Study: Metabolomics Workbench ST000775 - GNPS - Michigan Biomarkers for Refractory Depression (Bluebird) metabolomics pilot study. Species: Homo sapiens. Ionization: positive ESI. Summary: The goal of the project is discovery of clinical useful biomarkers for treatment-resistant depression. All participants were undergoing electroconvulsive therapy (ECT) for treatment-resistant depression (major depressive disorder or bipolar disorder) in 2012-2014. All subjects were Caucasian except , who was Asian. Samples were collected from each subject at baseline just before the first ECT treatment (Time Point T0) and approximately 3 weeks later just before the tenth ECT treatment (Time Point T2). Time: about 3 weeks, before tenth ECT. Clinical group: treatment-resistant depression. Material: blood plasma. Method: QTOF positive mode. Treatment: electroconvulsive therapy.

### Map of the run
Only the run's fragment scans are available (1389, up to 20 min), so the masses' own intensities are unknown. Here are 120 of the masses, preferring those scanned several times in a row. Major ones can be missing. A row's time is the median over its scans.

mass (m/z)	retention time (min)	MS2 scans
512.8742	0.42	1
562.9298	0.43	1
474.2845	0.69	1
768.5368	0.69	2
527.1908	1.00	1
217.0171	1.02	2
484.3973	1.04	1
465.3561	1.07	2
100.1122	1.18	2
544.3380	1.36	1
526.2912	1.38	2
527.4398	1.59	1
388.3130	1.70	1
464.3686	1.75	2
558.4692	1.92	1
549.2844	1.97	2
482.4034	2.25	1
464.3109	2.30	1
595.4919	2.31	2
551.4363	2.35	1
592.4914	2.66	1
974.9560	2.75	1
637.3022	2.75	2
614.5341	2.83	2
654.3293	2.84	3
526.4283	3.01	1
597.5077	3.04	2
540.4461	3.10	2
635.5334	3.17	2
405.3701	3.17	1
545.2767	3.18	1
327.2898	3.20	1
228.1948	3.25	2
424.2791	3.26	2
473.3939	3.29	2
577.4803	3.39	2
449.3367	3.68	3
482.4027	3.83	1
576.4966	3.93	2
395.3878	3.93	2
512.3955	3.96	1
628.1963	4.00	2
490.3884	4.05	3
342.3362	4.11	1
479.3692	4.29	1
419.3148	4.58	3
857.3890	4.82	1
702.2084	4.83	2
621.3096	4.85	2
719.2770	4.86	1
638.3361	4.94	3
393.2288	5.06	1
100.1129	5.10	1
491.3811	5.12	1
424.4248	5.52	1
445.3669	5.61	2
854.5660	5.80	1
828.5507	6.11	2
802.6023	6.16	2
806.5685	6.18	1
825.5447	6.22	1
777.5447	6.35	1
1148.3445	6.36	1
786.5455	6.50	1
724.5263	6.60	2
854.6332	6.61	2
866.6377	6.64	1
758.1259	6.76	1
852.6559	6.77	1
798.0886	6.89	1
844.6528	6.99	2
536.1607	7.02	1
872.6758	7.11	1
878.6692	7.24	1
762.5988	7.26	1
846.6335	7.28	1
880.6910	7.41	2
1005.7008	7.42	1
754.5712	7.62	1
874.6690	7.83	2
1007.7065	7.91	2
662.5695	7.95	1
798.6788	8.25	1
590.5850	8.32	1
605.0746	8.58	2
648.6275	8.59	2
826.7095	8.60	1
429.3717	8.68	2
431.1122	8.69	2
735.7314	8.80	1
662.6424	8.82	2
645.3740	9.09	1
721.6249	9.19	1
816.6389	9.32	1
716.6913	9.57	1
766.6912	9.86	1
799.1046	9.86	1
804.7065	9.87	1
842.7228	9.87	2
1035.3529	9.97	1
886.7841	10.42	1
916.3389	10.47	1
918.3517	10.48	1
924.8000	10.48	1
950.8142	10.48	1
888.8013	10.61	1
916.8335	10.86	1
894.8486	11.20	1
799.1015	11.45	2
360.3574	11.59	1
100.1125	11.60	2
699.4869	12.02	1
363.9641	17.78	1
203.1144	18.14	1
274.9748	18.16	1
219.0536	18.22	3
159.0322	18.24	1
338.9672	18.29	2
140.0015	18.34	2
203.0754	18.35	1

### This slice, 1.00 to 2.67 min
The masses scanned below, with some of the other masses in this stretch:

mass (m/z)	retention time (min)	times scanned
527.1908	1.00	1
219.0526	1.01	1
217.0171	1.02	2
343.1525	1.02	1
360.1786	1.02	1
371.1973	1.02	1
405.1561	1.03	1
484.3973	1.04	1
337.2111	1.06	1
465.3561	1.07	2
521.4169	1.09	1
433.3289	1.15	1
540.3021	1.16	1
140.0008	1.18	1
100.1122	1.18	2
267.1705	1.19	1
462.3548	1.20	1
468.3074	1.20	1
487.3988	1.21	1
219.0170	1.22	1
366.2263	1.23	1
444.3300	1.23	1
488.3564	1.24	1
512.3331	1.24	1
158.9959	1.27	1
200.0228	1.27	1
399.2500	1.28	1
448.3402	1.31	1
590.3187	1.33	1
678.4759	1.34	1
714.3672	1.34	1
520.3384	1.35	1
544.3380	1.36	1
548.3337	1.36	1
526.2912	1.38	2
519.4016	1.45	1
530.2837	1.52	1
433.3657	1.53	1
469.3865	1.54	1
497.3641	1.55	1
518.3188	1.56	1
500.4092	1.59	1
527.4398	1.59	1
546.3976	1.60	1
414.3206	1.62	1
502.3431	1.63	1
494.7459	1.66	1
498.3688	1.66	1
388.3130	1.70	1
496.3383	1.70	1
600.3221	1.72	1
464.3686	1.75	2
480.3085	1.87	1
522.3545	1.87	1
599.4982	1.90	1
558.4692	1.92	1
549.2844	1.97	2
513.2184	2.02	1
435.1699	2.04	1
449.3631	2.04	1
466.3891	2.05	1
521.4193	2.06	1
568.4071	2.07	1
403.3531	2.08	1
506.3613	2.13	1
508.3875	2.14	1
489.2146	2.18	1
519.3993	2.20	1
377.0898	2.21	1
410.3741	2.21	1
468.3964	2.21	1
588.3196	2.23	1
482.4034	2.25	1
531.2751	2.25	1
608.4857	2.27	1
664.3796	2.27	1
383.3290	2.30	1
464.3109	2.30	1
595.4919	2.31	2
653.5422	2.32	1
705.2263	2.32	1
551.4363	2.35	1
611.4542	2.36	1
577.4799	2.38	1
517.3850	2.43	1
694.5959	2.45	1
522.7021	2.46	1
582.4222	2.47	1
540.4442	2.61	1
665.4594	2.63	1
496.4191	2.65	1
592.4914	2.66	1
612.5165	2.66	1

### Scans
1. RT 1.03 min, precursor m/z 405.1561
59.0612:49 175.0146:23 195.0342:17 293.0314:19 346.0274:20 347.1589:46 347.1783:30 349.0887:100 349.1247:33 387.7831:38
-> Low-mass fragments fit 59.0612 C2H7N2+.

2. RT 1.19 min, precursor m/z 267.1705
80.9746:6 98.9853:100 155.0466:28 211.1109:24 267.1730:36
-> Tributyl phosphate, CCCCOP(=O)(OCCCC)OCCCC; C12H27O4P, [M+H]+. No standard was run. (p = 0.92). Likely class: Organic phosphoric acids and derivatives.
Peak assignments:
- 80.9746 H2O3P+
- 98.9853 H4O4P+
- 155.0466 C4H12O4P+
- 211.1109 C8H20O4P+ (C4H8 lost)
- 267.1730 C12H28O4P+ precursor
Possible structures for C12H27O4P [M+H]+ (probability):
- Tributyl phosphate, CCCCOP(=O)(OCCCC)OCCCC, p=92%
- something else, p=8%

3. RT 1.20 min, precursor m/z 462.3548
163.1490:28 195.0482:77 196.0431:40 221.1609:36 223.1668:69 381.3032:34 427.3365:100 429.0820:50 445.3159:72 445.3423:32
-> Low-mass fragments fit 163.1490 C12H19+.

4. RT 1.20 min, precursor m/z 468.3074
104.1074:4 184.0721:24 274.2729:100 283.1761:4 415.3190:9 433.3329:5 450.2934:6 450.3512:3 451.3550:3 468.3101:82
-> Ion formula C22H47NO7P+; adduct and structure open. A better scan would help confirm this.

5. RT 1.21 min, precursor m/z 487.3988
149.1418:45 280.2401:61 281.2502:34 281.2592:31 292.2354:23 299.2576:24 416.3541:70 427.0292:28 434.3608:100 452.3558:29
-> Tentative formulas, best first: C29H51N4O2+ 0.09.

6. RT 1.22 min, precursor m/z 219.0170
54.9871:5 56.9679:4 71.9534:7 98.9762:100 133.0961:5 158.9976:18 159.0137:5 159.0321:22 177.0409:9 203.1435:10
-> Likely metal adduct ion. (p = 0.66)

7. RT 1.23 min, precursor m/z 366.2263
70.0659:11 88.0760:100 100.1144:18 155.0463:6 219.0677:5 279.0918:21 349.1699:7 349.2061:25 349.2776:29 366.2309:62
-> C20H32NO5+; most likely C20H31NO5 as [M+H]+. No structure assigned. A better scan would help confirm this. (p = 0.91).
Peak assignments:
- 70.0659 C4H8N+
- 88.0760 C4H10NO+
- 366.2309 C20H32NO5+ precursor

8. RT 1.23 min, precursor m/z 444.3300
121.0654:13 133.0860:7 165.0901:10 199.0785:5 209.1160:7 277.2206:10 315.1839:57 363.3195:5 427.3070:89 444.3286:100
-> Mass differences fit NH3 to 427.3070. Low-mass fragments fit 121.0654 C8H9O+.

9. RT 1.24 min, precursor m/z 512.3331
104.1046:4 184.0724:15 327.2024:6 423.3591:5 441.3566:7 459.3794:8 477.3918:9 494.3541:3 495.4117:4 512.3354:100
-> Ion formula probably C24H51NO8P+.

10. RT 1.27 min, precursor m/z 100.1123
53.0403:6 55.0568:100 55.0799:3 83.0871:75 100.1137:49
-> Ion formula C6H14N+; adduct and structure open.

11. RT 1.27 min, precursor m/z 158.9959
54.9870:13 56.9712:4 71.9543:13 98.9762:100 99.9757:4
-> Likely inorganic or metal-containing ion. (p = 0.80)

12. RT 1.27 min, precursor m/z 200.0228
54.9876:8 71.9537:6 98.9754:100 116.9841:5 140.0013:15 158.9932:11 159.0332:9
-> Probably not a sample metabolite as such: calcium adduct ion, CaC6H10NO4+. (p = 0.80)

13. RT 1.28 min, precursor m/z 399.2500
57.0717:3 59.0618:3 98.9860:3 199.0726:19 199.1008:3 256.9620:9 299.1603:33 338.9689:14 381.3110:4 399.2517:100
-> Ion formula C18H40O7P+; adduct and structure open. A better scan would help confirm this.

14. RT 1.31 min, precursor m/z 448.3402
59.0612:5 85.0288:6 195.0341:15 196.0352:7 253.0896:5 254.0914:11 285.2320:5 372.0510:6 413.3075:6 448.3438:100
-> Low-mass fragments fit 85.0288 C4H5O2+, 59.0612 C2H7N2+.

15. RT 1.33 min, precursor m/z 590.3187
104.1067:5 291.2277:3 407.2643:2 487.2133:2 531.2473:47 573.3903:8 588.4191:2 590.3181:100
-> Mass differences fit C3H9N to 531.2473. Low-mass fragments fit 104.1067 C5H14NO+.

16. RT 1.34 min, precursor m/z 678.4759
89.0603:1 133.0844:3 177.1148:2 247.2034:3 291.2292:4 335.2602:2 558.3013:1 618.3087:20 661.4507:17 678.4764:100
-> Ion formula C35H68NO11+; adduct and structure open. A better scan would help confirm this.

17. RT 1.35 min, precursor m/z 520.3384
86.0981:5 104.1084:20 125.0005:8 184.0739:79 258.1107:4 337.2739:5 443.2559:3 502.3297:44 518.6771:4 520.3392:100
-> LPC 18:2, C26H50NO7P, [M+H]+; lysophosphatidylcholine by its class-specific fragments. The chain is known only by its carbons and double bonds.
Peak assignments:
- 125.0005 C2H6O4P+
- 184.0739 C5H15NO4P+
- 258.1107 C8H21NO6P+
- 337.2739 C21H37O3+
- 502.3297 C26H49NO6P+ (H2O lost)
- 520.3392 C26H51NO7P+ precursor

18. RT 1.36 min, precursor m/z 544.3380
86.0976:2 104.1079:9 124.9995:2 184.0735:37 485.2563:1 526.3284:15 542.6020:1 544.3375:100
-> Fragments are those of a lysophosphatidylcholine. Mass fits LPC 20:4, C28H50NO7P, as [M+H]+. The chain is known only by its carbons and double bonds.
Peak assignments:
- 86.0976 C5H12N+
- 104.1079 C5H14NO+
- 124.9995 C2H6O4P+
- 184.0735 C5H15NO4P+
- 526.3284 C28H49NO6P+ (H2O lost)
- 544.3375 C28H51NO7P+ precursor

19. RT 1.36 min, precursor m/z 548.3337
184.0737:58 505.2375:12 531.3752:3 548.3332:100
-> C27H51NO8P+; most likely C27H50NO8P as [M+H]+. No structure assigned. (p = 0.70).
Peak assignments:
- 184.0737 C5H15NO4P+
- 548.3332 C27H51NO8P+ precursor

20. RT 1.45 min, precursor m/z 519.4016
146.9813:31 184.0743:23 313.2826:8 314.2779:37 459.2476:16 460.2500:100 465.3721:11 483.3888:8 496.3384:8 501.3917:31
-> Mass differences fit H2O to 501.3917, 3 H2O to 465.3721.

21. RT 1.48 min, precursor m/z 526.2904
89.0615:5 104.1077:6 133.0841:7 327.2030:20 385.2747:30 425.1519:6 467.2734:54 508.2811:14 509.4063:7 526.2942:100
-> Level 3: LPE 22:6 | C27H44NO7P | [M+H]+. The chain is known only by its carbons and double bonds.
Peak assignments:
- 385.2747 C25H37O3+
- 508.2811 C27H43NO6P+ (H2O lost)
- 526.2942 C27H45NO7P+ precursor

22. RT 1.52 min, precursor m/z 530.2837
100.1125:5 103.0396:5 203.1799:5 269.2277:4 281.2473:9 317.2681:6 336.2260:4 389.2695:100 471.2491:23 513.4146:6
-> Ion formula probably C26H45NO8P+. A better scan would help confirm this. (p = 0.71).
Peak assignments:
- 100.1125 C6H14N+
- 103.0396 C4H7O3+
- 203.1799 C15H23+
- 269.2277 C20H29+
- 281.2473 C18H33O2+
- 317.2681 C18H37O4+
- 389.2695 C24H37O4+
- 471.2491 C24H40O7P+ (C2H5NO lost)

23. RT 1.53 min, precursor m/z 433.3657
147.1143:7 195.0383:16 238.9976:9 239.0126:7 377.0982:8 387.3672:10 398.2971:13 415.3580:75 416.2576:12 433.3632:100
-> Mass differences fit H2O to 415.3580. Tentative formulas, best first: C28H49O3+ 0.50.

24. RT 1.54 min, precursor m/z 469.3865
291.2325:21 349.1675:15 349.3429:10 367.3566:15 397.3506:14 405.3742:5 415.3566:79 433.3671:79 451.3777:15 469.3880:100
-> Mass differences fit H2O to 451.3777, 2 H2O to 433.3671, 3 H2O to 415.3566. Tentative formulas, best first: C28H53O5+ 0.95. If C28H53O5+: fragments: 451.3777 C28H51O4+, 433.3671 C28H49O3+, 415.3566 C28H47O2+, 405.3742 C27H49O2+, 367.3566 C24H47O2+.

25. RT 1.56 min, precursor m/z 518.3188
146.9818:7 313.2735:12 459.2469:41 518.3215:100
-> Tentatively the lipid LPC 16:0 (C24H50NO7P, [M+Na]+). (p = 0.63).
Peak assignments:
- 146.9818 C2H5NaO4P+
- 313.2735 C19H37O3+
- 459.2469 C21H41NaO7P+ (C3H9N lost)
- 518.3215 C24H50NNaO7P+ precursor

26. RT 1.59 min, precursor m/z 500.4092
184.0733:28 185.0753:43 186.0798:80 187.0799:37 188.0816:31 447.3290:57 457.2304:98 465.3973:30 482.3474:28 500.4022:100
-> No confident match or formula.

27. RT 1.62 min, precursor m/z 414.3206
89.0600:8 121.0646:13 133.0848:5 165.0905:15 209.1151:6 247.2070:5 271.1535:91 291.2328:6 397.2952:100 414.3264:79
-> Mass differences fit NH3 to 397.2952. Tentative formulas, best first: C23H44NO5+ 0.93. If C23H44NO5+: assigned product ions: 397.2952 C23H41O5+, 271.1535 C14H23O5+, 165.0905 C10H13O2+, 121.0646 C8H9O+.

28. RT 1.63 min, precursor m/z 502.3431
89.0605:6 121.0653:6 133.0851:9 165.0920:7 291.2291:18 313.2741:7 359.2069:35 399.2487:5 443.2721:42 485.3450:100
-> Mass differences fit C3H9N to 443.2721. Low-mass fragments fit 89.0605 C4H9O2+.

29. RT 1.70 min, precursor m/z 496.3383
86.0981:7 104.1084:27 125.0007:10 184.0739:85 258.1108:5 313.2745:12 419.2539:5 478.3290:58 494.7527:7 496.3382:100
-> Fragments are those of a lysophosphatidylcholine. Mass fits LPC 16:0, C24H50NO7P, as [M+H]+.
Peak assignments:
- 125.0007 C2H6O4P+
- 184.0739 C5H15NO4P+
- 258.1108 C8H21NO6P+
- 313.2745 C19H37O3+
- 478.3290 C24H49NO6P+ (H2O lost)
- 496.3382 C24H51NO7P+ precursor

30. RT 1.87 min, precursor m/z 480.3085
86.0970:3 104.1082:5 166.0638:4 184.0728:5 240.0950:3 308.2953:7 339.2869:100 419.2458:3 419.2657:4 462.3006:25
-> Ion formula probably C23H47NO7P+. A better scan would help confirm this.

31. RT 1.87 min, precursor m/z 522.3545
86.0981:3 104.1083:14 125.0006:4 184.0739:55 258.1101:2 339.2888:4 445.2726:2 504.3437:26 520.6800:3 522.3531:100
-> lysophosphatidylcholine; LPC 18:1; C26H52NO7P; [M+H]+. The chain is known only by its carbons and double bonds.
Peak assignments:
- 104.1083 C5H14NO+
- 125.0006 C2H6O4P+
- 184.0739 C5H15NO4P+
- 339.2888 C21H39O3+
- 504.3437 C26H51NO6P+ (H2O lost)
- 522.3531 C26H53NO7P+ precursor

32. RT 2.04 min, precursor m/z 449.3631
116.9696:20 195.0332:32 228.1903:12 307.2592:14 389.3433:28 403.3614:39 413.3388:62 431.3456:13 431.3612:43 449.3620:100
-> Ion formula probably C28H49O4+. Another ion of the same compound would help confirm this.

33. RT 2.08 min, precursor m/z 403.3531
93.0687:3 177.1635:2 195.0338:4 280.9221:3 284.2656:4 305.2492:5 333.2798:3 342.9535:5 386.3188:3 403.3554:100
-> Unassigned.

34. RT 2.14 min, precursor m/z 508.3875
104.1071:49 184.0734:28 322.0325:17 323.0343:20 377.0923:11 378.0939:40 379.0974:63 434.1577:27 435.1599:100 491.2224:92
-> Low-mass fragments fit 104.1071 C5H14NO+.

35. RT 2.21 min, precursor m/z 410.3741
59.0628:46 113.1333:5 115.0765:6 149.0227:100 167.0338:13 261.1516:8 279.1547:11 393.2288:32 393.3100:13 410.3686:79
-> Low-mass fragments fit 115.0765 C6H11O2+, 113.1333 C8H17+.

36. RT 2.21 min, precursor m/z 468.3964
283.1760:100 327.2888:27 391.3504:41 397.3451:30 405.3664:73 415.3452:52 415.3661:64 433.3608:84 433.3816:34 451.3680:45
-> Mass differences fit H2O + NH3 to 433.3608.

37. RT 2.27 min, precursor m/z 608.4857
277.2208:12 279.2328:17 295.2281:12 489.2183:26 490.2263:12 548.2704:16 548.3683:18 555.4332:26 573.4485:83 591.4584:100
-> Ion formula probably C36H66NO6+.

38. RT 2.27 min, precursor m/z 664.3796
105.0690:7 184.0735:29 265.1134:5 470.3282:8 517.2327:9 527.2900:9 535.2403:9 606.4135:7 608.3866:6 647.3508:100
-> No confident match or formula.

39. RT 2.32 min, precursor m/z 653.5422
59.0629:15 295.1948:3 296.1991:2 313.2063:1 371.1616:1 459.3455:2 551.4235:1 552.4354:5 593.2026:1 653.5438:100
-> Ion formula probably C38H73N2O6+. Another ion of the same compound would help confirm this.

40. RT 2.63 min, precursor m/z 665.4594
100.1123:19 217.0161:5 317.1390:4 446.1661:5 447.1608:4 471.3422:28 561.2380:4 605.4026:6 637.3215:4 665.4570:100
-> Low-mass fragments fit 100.1123 C6H14N+.

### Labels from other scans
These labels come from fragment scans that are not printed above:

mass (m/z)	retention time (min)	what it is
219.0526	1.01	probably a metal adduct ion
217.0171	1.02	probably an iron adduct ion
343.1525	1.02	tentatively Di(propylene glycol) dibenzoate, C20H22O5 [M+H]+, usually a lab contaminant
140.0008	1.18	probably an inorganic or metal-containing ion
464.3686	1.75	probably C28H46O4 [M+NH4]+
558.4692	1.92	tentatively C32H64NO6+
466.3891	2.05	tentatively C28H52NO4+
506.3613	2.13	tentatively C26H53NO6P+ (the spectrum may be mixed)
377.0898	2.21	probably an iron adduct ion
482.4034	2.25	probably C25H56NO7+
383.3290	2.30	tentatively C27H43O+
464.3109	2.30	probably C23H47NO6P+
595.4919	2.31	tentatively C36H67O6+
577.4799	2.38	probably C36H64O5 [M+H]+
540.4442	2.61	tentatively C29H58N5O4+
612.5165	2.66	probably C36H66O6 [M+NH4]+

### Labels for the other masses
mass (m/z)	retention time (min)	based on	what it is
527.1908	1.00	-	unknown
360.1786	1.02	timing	probably [M+NH4]+ of the molecule that gives 343.1525 (tentatively Di(propylene glycol) dibenzoate), usually a lab contaminant
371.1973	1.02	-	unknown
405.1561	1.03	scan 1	unknown
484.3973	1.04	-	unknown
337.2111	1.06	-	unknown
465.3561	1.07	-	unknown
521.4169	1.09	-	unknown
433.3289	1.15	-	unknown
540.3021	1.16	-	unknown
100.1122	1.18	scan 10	probably C6H14N+
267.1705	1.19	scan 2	Tributyl phosphate, C12H27O4P [M+H]+, usually a lab contaminant
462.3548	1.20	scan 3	unknown
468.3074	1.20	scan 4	probably C22H47NO7P+
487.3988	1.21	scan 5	unknown
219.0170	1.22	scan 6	probably a metal adduct ion
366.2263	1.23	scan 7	probably C20H31NO5 [M+H]+
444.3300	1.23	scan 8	unknown
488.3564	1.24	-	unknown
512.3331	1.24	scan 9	tentatively C24H51NO8P+
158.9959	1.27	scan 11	probably an inorganic or metal-containing ion
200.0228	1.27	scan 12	probably a calcium adduct ion
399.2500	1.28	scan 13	probably C18H40O7P+
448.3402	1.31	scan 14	unknown
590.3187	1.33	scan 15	unknown
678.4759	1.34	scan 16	probably C35H68NO11+
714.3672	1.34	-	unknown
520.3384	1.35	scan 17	LPC 18:2, C26H50NO7P [M+H]+
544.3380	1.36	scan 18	LPC 20:4, C28H50NO7P [M+H]+
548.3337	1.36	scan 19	probably C27H50NO8P [M+H]+
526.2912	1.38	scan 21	LPE 22:6, C27H44NO7P [M+H]+
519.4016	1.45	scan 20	unknown
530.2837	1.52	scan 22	tentatively C26H45NO8P+
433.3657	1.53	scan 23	unknown
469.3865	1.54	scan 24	unknown
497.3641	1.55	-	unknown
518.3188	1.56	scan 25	tentatively LPC 16:0, C24H50NO7P [M+Na]+
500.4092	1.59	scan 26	unknown
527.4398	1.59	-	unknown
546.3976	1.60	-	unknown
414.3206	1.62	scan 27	unknown
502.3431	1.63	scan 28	unknown
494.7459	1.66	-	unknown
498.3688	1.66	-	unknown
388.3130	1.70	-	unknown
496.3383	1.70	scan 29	LPC 16:0, C24H50NO7P [M+H]+
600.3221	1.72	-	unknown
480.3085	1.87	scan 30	tentatively C23H47NO7P+
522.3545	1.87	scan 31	LPC 18:1, C26H52NO7P [M+H]+
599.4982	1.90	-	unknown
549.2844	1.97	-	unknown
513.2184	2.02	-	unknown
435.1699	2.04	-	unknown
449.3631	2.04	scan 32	tentatively C28H49O4+
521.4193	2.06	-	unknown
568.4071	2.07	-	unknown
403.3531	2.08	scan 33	unknown
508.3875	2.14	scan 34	unknown
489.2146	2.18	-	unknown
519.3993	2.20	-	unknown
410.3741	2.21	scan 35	unknown
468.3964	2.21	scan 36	unknown
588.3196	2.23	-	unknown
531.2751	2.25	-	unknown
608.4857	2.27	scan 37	tentatively C36H66NO6+
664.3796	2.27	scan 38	unknown
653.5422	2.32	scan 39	tentatively C38H73N2O6+
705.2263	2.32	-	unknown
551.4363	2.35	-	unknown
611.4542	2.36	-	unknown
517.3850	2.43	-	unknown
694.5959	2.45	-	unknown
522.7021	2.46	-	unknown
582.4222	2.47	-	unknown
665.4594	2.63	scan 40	unknown
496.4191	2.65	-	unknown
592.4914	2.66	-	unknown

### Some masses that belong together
- At 1.02 min, 2 masses probably come from one molecule, tentatively Di(propylene glycol) dibenzoate (C20H22O5), usually a lab contaminant: 343.1525 [M+H]+ and 360.1786 [M+NH4]+.